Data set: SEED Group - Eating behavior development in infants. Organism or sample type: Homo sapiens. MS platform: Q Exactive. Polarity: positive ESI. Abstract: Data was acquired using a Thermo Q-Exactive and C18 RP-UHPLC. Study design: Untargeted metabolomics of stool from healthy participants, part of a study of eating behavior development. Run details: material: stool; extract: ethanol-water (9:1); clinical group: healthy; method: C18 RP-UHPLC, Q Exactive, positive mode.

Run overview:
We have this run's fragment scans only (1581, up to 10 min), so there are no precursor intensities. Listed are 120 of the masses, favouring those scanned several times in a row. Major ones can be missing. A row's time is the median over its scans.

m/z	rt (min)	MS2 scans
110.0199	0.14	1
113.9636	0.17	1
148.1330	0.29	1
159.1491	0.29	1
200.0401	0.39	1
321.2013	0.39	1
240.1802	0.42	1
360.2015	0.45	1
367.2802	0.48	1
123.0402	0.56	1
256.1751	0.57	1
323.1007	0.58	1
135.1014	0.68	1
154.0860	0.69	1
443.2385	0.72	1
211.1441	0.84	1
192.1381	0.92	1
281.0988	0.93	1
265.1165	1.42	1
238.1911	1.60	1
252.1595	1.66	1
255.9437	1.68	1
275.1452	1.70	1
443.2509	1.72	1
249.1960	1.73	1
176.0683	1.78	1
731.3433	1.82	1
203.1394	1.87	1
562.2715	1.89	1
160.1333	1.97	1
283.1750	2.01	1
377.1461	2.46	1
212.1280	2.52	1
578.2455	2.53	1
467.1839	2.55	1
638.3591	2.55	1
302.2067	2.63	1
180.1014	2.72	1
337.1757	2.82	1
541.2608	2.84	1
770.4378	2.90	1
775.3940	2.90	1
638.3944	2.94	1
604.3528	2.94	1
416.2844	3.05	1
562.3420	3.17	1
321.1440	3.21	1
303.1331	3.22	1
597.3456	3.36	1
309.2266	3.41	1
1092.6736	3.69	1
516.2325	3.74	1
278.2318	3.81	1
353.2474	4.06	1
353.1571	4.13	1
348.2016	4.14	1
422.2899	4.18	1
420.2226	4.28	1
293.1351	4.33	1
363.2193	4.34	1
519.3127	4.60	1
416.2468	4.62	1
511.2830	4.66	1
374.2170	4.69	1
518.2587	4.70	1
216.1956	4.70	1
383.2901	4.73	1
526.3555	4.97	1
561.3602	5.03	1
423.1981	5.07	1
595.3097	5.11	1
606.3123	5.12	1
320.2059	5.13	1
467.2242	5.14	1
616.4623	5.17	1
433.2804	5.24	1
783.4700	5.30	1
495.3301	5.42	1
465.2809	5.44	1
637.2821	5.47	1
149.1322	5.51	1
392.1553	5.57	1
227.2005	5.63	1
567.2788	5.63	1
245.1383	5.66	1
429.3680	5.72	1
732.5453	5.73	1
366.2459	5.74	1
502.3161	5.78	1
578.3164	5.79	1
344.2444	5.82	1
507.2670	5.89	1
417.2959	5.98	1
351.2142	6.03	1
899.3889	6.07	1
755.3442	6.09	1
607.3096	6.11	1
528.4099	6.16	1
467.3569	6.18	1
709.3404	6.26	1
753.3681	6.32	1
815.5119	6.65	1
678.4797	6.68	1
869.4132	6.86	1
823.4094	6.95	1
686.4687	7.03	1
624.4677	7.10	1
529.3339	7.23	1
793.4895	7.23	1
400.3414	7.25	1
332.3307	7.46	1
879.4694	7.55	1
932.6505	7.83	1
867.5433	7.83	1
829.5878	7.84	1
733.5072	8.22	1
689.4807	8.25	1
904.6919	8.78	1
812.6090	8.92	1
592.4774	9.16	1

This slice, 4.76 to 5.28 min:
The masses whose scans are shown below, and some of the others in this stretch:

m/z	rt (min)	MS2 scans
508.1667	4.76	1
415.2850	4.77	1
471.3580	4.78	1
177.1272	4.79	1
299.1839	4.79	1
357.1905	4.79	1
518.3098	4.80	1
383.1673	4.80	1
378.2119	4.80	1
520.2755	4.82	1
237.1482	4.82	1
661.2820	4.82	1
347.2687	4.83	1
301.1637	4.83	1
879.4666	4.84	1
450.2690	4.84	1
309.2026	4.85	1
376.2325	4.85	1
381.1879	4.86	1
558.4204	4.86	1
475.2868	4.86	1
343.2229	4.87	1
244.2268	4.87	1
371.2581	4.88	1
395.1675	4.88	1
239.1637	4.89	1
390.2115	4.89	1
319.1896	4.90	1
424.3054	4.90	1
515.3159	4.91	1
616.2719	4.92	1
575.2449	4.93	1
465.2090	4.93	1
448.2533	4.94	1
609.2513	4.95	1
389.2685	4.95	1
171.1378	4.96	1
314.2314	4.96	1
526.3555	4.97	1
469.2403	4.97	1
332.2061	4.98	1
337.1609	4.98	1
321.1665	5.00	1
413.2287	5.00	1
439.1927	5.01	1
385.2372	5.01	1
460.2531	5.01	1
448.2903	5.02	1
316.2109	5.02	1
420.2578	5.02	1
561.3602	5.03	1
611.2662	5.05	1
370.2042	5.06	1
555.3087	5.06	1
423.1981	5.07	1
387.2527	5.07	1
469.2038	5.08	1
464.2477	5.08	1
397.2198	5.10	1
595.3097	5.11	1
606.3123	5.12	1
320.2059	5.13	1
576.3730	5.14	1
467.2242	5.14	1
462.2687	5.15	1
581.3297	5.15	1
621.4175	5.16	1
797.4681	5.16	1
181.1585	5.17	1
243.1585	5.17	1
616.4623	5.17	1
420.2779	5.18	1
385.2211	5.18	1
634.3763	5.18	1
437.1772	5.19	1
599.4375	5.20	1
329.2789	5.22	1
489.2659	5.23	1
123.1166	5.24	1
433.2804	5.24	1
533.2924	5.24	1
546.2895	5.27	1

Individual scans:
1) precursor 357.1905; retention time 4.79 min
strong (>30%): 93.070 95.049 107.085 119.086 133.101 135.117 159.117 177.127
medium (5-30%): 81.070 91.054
Mass differences fit C6H12O6 to 177.127. Small ions: 159.117 C12H15+, 135.117 C10H15+, 119.086 C9H11+, 107.085 C8H11+, 95.049 C6H7O+, 93.070 C7H9+, 91.054 C7H7+, 81.070 C6H9+. Often a marker: 91.054 (benzyl or tropylium); isomers are possible. No confident formula. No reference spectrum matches.

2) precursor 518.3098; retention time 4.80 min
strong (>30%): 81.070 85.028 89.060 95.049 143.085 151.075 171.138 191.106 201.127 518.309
Tentative formulas, best first: C29H44NO7+, score 0.69. Assuming C29H44NO7+: fragments: 201.127 C14H17O+, 191.106 C12H15O2+, 171.138 C10H19O2+, 151.075 C9H11O2+, 143.085 C11H11+, 95.049 C6H7O+, 85.028 C4H5O2+, 81.070 C6H9+. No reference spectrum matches.

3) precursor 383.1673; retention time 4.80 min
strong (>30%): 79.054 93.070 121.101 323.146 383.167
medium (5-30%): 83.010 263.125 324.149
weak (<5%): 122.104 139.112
Likely formula C17H28O8 ([M+Na]+, ion C17H28NaO8+). Estimated probability 0.94. Class: Carboxylic acids and derivatives.
Ranked candidates for C17H28O8 [M+Na]+: 4,6,8-triacetyloxynonan-2-yl acetate, CC(=O)OC(C)CC(CC(CC(C)OC(C)=O)OC(C)=O)OC(C)=O: 0.06; [(2R,3R,4R,5S)-3,4,5-triacetyloxynonan-2-yl] acetate, CCCCC(OC(C)=O)C(OC(C)=O)C(OC(C)=O)C(C)OC(C)=O: 0.04; other: 0.90
Annotated peaks: 383.167 C17H28NaO8+ precursor; 323.146 C15H24NaO6+ (loss of C2H4O2); 263.125 C13H20NaO4+; 121.101 C9H13+; 93.070 C7H9+; 83.010 C2H4NaO2+; 79.054 C6H7+

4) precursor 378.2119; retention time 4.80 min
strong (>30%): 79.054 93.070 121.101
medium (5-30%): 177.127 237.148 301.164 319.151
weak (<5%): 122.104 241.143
Comes out with scan 3, and together they fit one molecule, C17H28O8, as [M+Na]+ there and [M+NH4]+ here. So this ion is probably C17H32NO8+.
Ranked candidates for C17H28O8 [M+NH4]+: 4,6,8-triacetyloxynonan-2-yl acetate, CC(=O)OC(C)CC(CC(CC(C)OC(C)=O)OC(C)=O)OC(C)=O: 0.21; [5-acetyloxy-3,3-bis(2-acetyloxyethyl)pentyl] acetate, CC(=O)OCCC(CCOC(C)=O)(CCOC(C)=O)CCOC(C)=O: 0.14; [(2R,3R,4R,5S)-3,4,5-triacetyloxynonan-2-yl] acetate, CCCCC(OC(C)=O)C(OC(C)=O)C(OC(C)=O)C(C)OC(C)=O: 0.06; other: 0.59
Annotated peaks: 301.164 C15H25O6+ (loss of C2H7NO2); 237.148 C14H21O3+; 177.127 C12H17O+; 121.101 C9H13+; 93.070 C7H9+; 79.054 C6H7+

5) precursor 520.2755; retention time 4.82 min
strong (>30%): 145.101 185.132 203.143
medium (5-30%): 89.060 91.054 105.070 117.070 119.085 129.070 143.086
Likely formula C24H38O11 ([M+NH4]+, ion C24H42NO11+). Estimated probability 0.93.
Annotated peaks: 203.143 C14H19O+; 185.132 C14H17+; 145.101 C11H13+; 143.086 C11H11+; 129.070 C10H9+; 119.085 C9H11+; 117.070 C9H9+; 105.070 C8H9+; 91.054 C7H7+; 89.060 C4H9O2+

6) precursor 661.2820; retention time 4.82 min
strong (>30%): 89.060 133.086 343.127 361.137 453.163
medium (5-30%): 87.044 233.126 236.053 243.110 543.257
Small ions: 89.060 C4H9O2+, 87.044 C4H7O2+. Often a marker: 89.060 (polyethylene glycol unit); isomers are possible. No confident formula. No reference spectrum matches.

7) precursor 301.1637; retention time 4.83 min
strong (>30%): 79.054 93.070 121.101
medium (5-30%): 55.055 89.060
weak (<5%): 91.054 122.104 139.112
Likely formula C15H24O6 ([M+H]+, ion C15H25O6+). Estimated probability 0.90.
Annotated peaks: 121.101 C9H13+; 93.070 C7H9+; 89.060 C4H9O2+; 79.054 C6H7+; 55.055 C4H7+

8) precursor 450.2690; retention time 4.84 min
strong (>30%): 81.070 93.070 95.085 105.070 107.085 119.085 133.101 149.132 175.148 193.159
Likely formula C21H36O9 ([M+NH4]+, ion C21H40NO9+). Estimated probability 0.92. Class: Carboxylic acids and derivatives.
Annotated peaks: 193.159 C13H21O+; 175.148 C13H19+; 149.132 C11H17+; 119.085 C9H11+; 107.085 C8H11+; 105.070 C8H9+; 95.085 C7H11+; 93.070 C7H9+; 81.070 C6H9+

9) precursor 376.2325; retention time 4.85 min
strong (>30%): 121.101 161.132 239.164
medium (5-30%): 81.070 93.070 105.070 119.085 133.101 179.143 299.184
Likely formula C18H30O7 ([M+NH4]+, ion C18H34NO7+). Estimated probability 1.00.
Annotated peaks: 299.184 C16H27O5+ (loss of C2H7NO2); 239.164 C14H23O3+; 179.143 C12H19O+; 161.132 C12H17+; 121.101 C9H13+; 119.085 C9H11+; 105.070 C8H9+; 93.070 C7H9+; 81.070 C6H9+

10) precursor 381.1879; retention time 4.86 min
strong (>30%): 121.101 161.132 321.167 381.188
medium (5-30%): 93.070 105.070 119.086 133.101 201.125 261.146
Appears at about the same time as scan 9, and together they fit one molecule, C18H30O7, as [M+NH4]+ there and [M+Na]+ here. The ion is then C18H30NaO7+.
Annotated peaks: 381.188 C18H30NaO7+ precursor; 321.167 C16H26NaO5+ (loss of C2H4O2); 261.146 C14H22NaO3+; 201.125 C12H18NaO+; 161.132 C12H17+; 121.101 C9H13+; 119.086 C9H11+; 105.070 C8H9+; 93.070 C7H9+

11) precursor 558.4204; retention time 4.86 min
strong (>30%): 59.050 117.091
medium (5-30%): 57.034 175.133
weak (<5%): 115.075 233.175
Best structure, with high confidence: PPG (9), CC(O)COC(C)COC(C)COC(C)COC(C)COC(C)COC(C)COC(C)COC(C)CO (C27H56O10, [M+NH4]+). Estimated probability 0.97.
Ranked candidates for C27H56O10 [M+NH4]+: PPG (9), CC(O)COC(C)COC(C)COC(C)COC(C)COC(C)COC(C)COC(C)COC(C)CO: 0.97; other: 0.03
Annotated peaks: 233.175 C12H25O4+; 175.133 C9H19O3+; 117.091 C6H13O2+; 115.075 C6H11O2+; 59.050 C3H7O+; 57.034 C3H5O+

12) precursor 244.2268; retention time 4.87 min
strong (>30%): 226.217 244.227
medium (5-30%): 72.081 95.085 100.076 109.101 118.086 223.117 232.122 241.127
Composition C14H30NO2+; not identified further. Estimated probability 1.00.
Annotated peaks: 244.227 C14H30NO2+ precursor; 226.217 C14H28NO+ (loss of H2O); 109.101 C8H13+; 95.085 C7H11+

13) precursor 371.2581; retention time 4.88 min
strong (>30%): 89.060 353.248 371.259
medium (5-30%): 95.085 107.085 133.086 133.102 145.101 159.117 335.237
Composition C24H35O3+; not identified further. Estimated probability 1.00. Class: Steroids and steroid derivatives.
Annotated peaks: 371.259 C24H35O3+ precursor; 353.248 C24H33O2+ (loss of H2O); 335.237 C24H31O+ (loss of 2 H2O); 159.117 C12H15+; 145.101 C11H13+; 107.085 C8H11+; 95.085 C7H11+

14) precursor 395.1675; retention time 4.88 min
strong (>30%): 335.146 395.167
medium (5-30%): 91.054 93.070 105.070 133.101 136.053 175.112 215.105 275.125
Likely formula C18H28O8 ([M+Na]+, ion C18H28NaO8+). Estimated probability 0.99. Class: Carboxylic acids and derivatives.
Annotated peaks: 395.167 C18H28NaO8+ precursor; 335.146 C16H24NaO6+ (loss of C2H4O2); 275.125 C14H20NaO4+; 215.105 C12H16NaO2+; 175.112 C12H15O+; 136.053 C8H8O2+•; 105.070 C8H9+; 93.070 C7H9+; 91.054 C7H7+

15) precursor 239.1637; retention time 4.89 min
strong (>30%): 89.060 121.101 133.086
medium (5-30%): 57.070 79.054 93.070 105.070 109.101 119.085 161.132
Composition C14H23O3+; not identified further. Estimated probability 0.99.
Annotated peaks: 161.132 C12H17+ (loss of C2H6O3); 121.101 C9H13+; 119.085 C9H11+; 109.101 C8H13+; 105.070 C8H9+; 93.070 C7H9+; 79.054 C6H7+; 57.070 C4H9+

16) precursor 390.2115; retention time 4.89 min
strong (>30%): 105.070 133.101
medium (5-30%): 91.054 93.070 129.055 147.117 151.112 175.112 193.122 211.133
Appears at about the same time as scan 14, and together they fit one molecule, C18H28O8, as [M+Na]+ there and [M+NH4]+ here. So this ion is probably C18H32NO8+.
Ranked candidates for C18H28O8 [M+NH4]+: [2,4,5-tris(acetyloxymethyl)cyclohexyl]methyl acetate, CC(=O)OCC1CC(COC(C)=O)C(COC(C)=O)CC1COC(C)=O: 0.20; other: 0.80
Annotated peaks: 211.133 C12H19O3+; 193.122 C12H17O2+; 175.112 C12H15O+; 151.112 C10H15O+; 147.117 C11H15+; 129.055 C6H9O3+; 105.070 C8H9+; 93.070 C7H9+; 91.054 C7H7+

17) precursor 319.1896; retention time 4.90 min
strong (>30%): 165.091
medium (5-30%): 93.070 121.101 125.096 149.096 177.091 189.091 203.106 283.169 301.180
Composition C19H27O4+; not identified further. Estimated probability 1.00.
Annotated peaks: 301.180 C19H25O3+ (loss of H2O); 283.169 C19H23O2+ (loss of 2 H2O); 203.106 C13H15O2+; 189.091 C12H13O2+; 177.091 C11H13O2+; 165.091 C10H13O2+; 149.096 C10H13O+; 125.096 C8H13O+; 121.101 C9H13+; 93.070 C7H9+

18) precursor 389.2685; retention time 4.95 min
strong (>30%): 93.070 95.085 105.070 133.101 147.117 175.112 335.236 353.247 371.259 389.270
Composition C24H37O4+; not identified further. Estimated probability 1.00. Class: Steroids and steroid derivatives.
Annotated peaks: 389.270 C24H37O4+ precursor; 371.259 C24H35O3+ (loss of H2O); 353.247 C24H33O2+ (loss of 2 H2O); 335.236 C24H31O+ (loss of 3 H2O); 175.112 C12H15O+; 147.117 C11H15+; 105.070 C8H9+; 95.085 C7H11+; 93.070 C7H9+

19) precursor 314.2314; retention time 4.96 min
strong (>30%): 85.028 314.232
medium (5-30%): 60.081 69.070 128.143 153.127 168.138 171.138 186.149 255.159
CAR 10:1, C17H31NO4, [M+H]+; acylcarnitine by its class-specific fragments.
Annotated peaks: 314.232 C17H32NO4+ precursor; 255.159 C14H23O4+ (loss of C3H9N); 186.149 C10H20NO2+; 171.138 C10H19O2+; 168.138 C10H18NO+; 153.127 C10H17O+; 128.143 C8H18N+; 85.028 C4H5O2+; 69.070 C5H9+; 60.081 C3H10N+

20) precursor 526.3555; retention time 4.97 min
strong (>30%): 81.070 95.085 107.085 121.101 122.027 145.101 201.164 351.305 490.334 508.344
Composition C29H52NO5S+; not identified further. Estimated probability 1.00. Class: Steroids and steroid derivatives.
Annotated peaks: 508.344 C29H50NO4S+ (loss of H2O); 490.334 C29H48NO3S+ (loss of 2 H2O); 351.305 C26H39+; 201.164 C15H21+; 145.101 C11H13+; 122.027 C3H8NO2S+; 121.101 C9H13+; 107.085 C8H11+; 95.085 C7H11+; 81.070 C6H9+

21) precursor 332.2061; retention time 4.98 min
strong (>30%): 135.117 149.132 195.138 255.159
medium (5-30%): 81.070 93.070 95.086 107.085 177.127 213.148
Likely formula C16H26O6 ([M+NH4]+, ion C16H30NO6+). Estimated probability 0.99.
Annotated peaks: 255.159 C14H23O4+ (loss of C2H7NO2); 213.148 C12H21O3+; 195.138 C12H19O2+; 177.127 C12H17O+; 149.132 C11H17+; 135.117 C10H15+; 107.085 C8H11+; 95.086 C7H11+; 93.070 C7H9+; 81.070 C6H9+

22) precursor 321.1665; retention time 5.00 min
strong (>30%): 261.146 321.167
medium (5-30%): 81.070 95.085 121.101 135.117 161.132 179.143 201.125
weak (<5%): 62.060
Likely formula C16H26O5 ([M+Na]+, ion C16H26NaO5+). Estimated probability 0.93.
Annotated peaks: 321.167 C16H26NaO5+ precursor; 261.146 C14H22NaO3+ (loss of C2H4O2); 201.125 C12H18NaO+; 179.143 C12H19O+; 161.132 C12H17+; 135.117 C10H15+; 121.101 C9H13+; 95.085 C7H11+; 81.070 C6H9+

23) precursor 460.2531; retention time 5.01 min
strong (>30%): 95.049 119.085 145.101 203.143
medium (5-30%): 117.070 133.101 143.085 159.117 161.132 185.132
Likely formula C22H34O9 ([M+NH4]+, ion C22H38NO9+). Estimated probability 0.96.
Annotated peaks: 203.143 C14H19O+; 185.132 C14H17+; 161.132 C12H17+; 159.117 C12H15+; 145.101 C11H13+; 143.085 C11H11+; 119.085 C9H11+; 117.070 C9H9+; 95.049 C6H7O+

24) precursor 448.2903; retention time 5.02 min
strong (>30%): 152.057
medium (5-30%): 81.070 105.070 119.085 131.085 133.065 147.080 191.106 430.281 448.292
Likely formula C23H37N5O4 ([M+H]+, ion C23H38N5O4+). A better scan would help confirm this. Estimated probability 0.73.
Ranked candidates for C23H37N5O4 [M+H]+: O=C(O)CCCCCCCCCCCCCCCCC(=O)Nc1nc2[nH]cnc2c(=O)[nH]1 (in silico): 0.13; other: 0.87
Annotated peaks: 448.292 C23H38N5O4+ precursor; 430.281 C23H36N5O3+ (loss of H2O); 191.106 C12H15O2+; 152.057 C5H6N5O+; 147.080 C10H11O+; 133.065 C9H9O+; 131.085 C10H11+; 119.085 C9H11+; 105.070 C8H9+; 81.070 C6H9+

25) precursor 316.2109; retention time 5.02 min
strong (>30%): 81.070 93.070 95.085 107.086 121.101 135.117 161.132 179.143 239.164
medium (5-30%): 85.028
Comes out with scan 22, and together they fit one molecule, C16H26O5, as [M+Na]+ there and [M+NH4]+ here. That would make the ion C16H30NO5+.
Annotated peaks: 239.164 C14H23O3+ (loss of C2H7NO2); 179.143 C12H19O+; 161.132 C12H17+; 135.117 C10H15+; 121.101 C9H13+; 107.086 C8H11+; 95.085 C7H11+; 93.070 C7H9+; 85.028 C4H5O2+; 81.070 C6H9+

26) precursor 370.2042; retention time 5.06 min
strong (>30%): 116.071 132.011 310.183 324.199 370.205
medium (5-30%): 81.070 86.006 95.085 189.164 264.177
Likely formula C19H31NO4S ([M+H]+, ion C19H32NO4S+). Estimated probability 0.88.
Annotated peaks: 370.205 C19H32NO4S+ precursor; 324.199 C18H30NO2S+ (loss of CH2O2); 310.183 C17H28NO2S+ (loss of C2H4O2); 264.177 C16H26NS+; 189.164 C14H21+; 132.011 C4H6NO2S+; 116.071 C5H10NO2+; 95.085 C7H11+; 86.006 C3H4NS+; 81.070 C6H9+

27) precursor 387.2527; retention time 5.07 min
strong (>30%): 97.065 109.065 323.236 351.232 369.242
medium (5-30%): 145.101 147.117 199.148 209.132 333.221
Composition C24H35O4+; not identified further. Estimated probability 1.00.
Annotated peaks: 369.242 C24H33O3+ (loss of H2O); 351.232 C24H31O2+ (loss of 2 H2O); 333.221 C24H29O+ (loss of 3 H2O); 323.236 C23H31O+ (loss of CH2O2 + H2O); 209.132 C16H17+; 199.148 C15H19+; 147.117 C11H15+; 145.101 C11H13+; 109.065 C7H9O+; 97.065 C6H9O+

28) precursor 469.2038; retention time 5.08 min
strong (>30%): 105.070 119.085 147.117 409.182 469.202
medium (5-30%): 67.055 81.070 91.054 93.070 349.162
Likely formula C21H34O10 ([M+Na]+, ion C21H34NaO10+). Estimated probability 0.93. Class: Carboxylic acids and derivatives.
Annotated peaks: 469.202 C21H34NaO10+ precursor; 409.182 C19H30NaO8+ (loss of C2H4O2); 349.162 C17H26NaO6+; 147.117 C11H15+; 119.085 C9H11+; 105.070 C8H9+; 93.070 C7H9+; 91.054 C7H7+; 81.070 C6H9+; 67.055 C5H7+

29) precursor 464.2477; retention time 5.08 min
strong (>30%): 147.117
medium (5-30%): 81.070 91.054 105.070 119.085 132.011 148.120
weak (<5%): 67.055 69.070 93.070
Appears at about the same time as scan 28, and the two masses fit one molecule, C21H34O10, as [M+Na]+ there and [M+NH4]+ here. So this ion is probably C21H38NO10+.
Annotated peaks: 147.117 C11H15+; 119.085 C9H11+; 105.070 C8H9+; 93.070 C7H9+; 91.054 C7H7+; 81.070 C6H9+; 69.070 C5H9+; 67.055 C5H7+

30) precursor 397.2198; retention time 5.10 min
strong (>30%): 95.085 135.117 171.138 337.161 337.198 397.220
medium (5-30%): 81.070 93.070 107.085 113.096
Likely formula C19H34O7 ([M+Na]+, ion C19H34NaO7+). Estimated probability 0.91.
Annotated peaks: 397.220 C19H34NaO7+ precursor; 337.198 C17H30NaO5+ (loss of C2H4O2); 337.161 C16H26NaO6+ (loss of C3H8O); 171.138 C10H19O2+; 135.117 C10H15+; 113.096 C7H13O+; 107.085 C8H11+; 95.085 C7H11+; 93.070 C7H9+; 81.070 C6H9+

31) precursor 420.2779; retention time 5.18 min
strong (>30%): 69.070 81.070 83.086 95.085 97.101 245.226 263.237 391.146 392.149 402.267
Likely formula C21H41NO5S ([M+H]+, ion C21H42NO5S+). Estimated probability 0.95.
Annotated peaks: 402.267 C21H40NO4S+ (loss of H2O); 263.237 C18H31O+; 245.226 C18H29+; 97.101 C7H13+; 95.085 C7H11+; 83.086 C6H11+; 81.070 C6H9+; 69.070 C5H9+

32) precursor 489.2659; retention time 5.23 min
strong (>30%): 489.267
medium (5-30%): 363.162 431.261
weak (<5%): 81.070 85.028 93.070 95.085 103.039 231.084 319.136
Likely formula C22H42O10 ([M+Na]+, ion C22H42NaO10+). A better scan would help confirm this. Estimated probability 0.89.
Ranked candidates for C22H42O10 [M+Na]+: CCCCCCCC(=O)OCCOCCOCCOCCOCCOCCOCC(=O)O: 0.37; CCCCC(CC)C(=O)OCCOCCOCCOCCOCCOCCOCC(=O)O: 0.27; other: 0.36
Annotated peaks: 489.267 C22H42NaO10+ precursor; 431.261 C20H40NaO8+ (loss of C2H2O2); 363.162 C14H28NaO9+; 319.136 C12H24NaO8+; 231.084 C8H16NaO6+; 103.039 C4H7O3+; 95.085 C7H11+; 93.070 C7H9+; 85.028 C4H5O2+; 81.070 C6H9+

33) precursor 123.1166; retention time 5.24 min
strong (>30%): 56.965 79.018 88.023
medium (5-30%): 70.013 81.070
Best ion formula, uncertain: C9H15+. May be an in-source fragment. Some main peaks are unassigned, so the spectrum may be mixed.

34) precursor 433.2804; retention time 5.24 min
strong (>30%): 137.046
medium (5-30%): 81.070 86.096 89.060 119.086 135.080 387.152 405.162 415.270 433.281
Best ion formula, uncertain: C23H37N4O4+. Estimated probability 0.59.
Annotated peaks: 433.281 C23H37N4O4+ precursor; 415.270 C23H35N4O3+ (loss of H2O); 137.046 C5H5N4O+; 135.080 C9H11O+; 119.086 C9H11+; 86.096 C5H12N+; 81.070 C6H9+

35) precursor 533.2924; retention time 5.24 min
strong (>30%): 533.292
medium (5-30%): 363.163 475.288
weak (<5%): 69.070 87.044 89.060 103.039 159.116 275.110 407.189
Likely formula C24H46O11 ([M+Na]+, ion C24H46NaO11+). A better scan would help confirm this. Estimated probability 0.74.
Ranked candidates for C24H46O11 [M+Na]+: CCCCCCCC(=O)OCCOCCOCCOCCOCCOCCOCCOCC(=O)O: 0.36; CCCCC(CC)C(=O)OCCOCCOCCOCCOCCOCCOCCOCC(=O)O: 0.09; other: 0.55
Annotated peaks: 533.292 C24H46NaO11+ precursor; 475.288 C22H44NaO9+ (loss of C2H2O2); 407.189 C16H32NaO10+; 363.163 C14H28NaO9+; 275.110 C10H20NaO7+; 159.116 C12H15+; 103.039 C4H7O3+; 89.060 C4H9O2+; 87.044 C4H7O2+; 69.070 C5H9+

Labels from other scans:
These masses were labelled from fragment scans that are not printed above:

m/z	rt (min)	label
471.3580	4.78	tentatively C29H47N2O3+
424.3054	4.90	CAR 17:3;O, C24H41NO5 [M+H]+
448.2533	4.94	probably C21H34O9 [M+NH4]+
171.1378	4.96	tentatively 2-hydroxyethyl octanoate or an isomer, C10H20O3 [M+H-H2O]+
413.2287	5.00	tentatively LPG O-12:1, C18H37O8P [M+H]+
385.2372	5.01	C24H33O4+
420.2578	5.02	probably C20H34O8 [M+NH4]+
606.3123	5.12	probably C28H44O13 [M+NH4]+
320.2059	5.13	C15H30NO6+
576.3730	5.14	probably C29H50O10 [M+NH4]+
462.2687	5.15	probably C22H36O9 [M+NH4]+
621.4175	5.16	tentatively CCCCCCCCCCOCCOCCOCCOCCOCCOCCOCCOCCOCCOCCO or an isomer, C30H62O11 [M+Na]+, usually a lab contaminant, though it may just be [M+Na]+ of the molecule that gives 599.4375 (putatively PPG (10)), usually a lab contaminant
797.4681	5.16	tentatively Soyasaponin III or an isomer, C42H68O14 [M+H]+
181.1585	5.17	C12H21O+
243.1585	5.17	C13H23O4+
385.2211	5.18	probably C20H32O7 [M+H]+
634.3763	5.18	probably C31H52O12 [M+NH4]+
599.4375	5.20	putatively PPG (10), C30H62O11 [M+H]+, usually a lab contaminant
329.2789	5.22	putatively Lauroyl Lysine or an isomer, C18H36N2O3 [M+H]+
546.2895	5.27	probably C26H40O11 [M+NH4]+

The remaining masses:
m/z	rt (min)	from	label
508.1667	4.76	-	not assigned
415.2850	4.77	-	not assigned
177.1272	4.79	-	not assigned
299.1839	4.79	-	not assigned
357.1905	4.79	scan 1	not assigned
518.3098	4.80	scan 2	not assigned
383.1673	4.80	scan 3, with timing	probably [M+Na]+ of the molecule that gives 378.2119 (C17H28O8)
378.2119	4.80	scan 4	probably C17H28O8 [M+NH4]+
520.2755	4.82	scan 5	probably C24H38O11 [M+NH4]+
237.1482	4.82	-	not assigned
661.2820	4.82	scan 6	not assigned
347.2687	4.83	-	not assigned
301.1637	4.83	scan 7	probably C15H24O6 [M+H]+
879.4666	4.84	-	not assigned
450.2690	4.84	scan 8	probably C21H36O9 [M+NH4]+
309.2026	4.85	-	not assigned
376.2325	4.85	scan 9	probably C18H30O7 [M+NH4]+
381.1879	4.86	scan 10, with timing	probably [M+Na]+ of the molecule that gives 376.2325 (C18H30O7)
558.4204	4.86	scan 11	PPG (9), C27H56O10 [M+NH4]+, usually a lab contaminant
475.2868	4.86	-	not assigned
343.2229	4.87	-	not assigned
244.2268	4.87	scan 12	C14H30NO2+
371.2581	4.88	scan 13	C24H35O3+
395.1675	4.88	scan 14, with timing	probably [M+Na]+ of the molecule that gives 390.2115 (C18H28O8)
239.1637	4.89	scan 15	C14H23O3+
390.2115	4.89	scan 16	probably C18H28O8 [M+NH4]+
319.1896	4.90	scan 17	C19H27O4+
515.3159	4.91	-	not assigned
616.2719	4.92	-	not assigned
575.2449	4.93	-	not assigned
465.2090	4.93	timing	probably [M+Na]+ of the molecule that gives 460.2531 (C22H34O9)
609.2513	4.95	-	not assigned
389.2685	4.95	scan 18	C24H37O4+
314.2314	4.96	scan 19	CAR 10:1, C17H31NO4 [M+H]+
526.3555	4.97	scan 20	C29H52NO5S+
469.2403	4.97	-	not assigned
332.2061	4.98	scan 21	probably C16H26O6 [M+NH4]+
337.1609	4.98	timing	probably [M+Na]+ of the molecule that gives 332.2061 (C16H26O6)
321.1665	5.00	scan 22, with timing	probably [M+Na]+ of the molecule that gives 316.2109 (C16H26O5)
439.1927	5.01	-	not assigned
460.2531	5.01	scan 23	probably C22H34O9 [M+NH4]+
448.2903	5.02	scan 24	probably C23H37N5O4 [M+H]+
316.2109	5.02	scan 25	probably C16H26O5 [M+NH4]+
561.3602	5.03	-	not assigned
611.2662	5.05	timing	probably [M+Na]+ of the molecule that gives 606.3123 (C28H44O13)
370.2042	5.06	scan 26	probably C19H31NO4S [M+H]+
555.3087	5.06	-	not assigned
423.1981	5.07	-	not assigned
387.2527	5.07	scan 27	C24H35O4+
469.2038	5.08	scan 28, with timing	probably [M+Na]+ of the molecule that gives 464.2477 (C21H34O10)
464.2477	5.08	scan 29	probably C21H34O10 [M+NH4]+
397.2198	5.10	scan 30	probably C19H34O7 [M+Na]+
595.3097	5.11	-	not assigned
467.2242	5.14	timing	probably [M+Na]+ of the molecule that gives 462.2687 (C22H36O9)
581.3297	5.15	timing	probably [M+Na]+ of the molecule that gives 576.3730 (C29H50O10)
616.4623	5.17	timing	probably [M+NH4]+ of the molecule that gives 599.4375 (putatively PPG (10)), usually a lab contaminant
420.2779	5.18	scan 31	probably C21H41NO5S [M+H]+
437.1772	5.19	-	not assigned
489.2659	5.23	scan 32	probably C22H42O10 [M+Na]+
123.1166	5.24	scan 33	tentatively C9H15+ (the spectrum may be mixed)
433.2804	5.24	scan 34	tentatively C23H37N4O4+
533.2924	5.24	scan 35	probably C24H46O11 [M+Na]+

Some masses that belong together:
- At 4.80 min, 2 masses probably come from one molecule, C17H28O8: 378.2119 [M+NH4]+ and 383.1673 [M+Na]+.
- At 4.85 min, 2 masses probably come from one molecule, C18H30O7: 376.2325 [M+NH4]+ and 381.1879 [M+Na]+.
- At 4.89 min, 2 masses probably come from one molecule, C18H28O8: 390.2115 [M+NH4]+ and 395.1675 [M+Na]+.
- At 4.98 min, 2 masses probably come from one molecule, C16H26O6: 332.2061 [M+NH4]+ and 337.1609 [M+Na]+.
- At 5.01 min, 2 masses probably come from one molecule, C22H34O9: 460.2531 [M+NH4]+ and 465.2090 [M+Na]+.
- At 5.02 min, 2 masses probably come from one molecule, C16H26O5: 316.2109 [M+NH4]+ and 321.1665 [M+Na]+.
- At 5.08 min, 2 masses probably come from one molecule, C21H34O10: 464.2477 [M+NH4]+ and 469.2038 [M+Na]+.
- At 5.12 min, 2 masses probably come from one molecule, C28H44O13: 606.3123 [M+NH4]+ and 611.2662 [M+Na]+.
- At 5.14 min, 2 masses probably come from one molecule, C29H50O10: 576.3730 [M+NH4]+ and 581.3297 [M+Na]+.
- At 5.15 min, 2 masses probably come from one molecule, C22H36O9: 462.2687 [M+NH4]+ and 467.2242 [M+Na]+.
- At 5.20 min, 2 masses probably come from one molecule, putatively PPG (10) (C30H62O11), usually a lab contaminant: 599.4375 [M+H]+ and 616.4623 [M+NH4]+.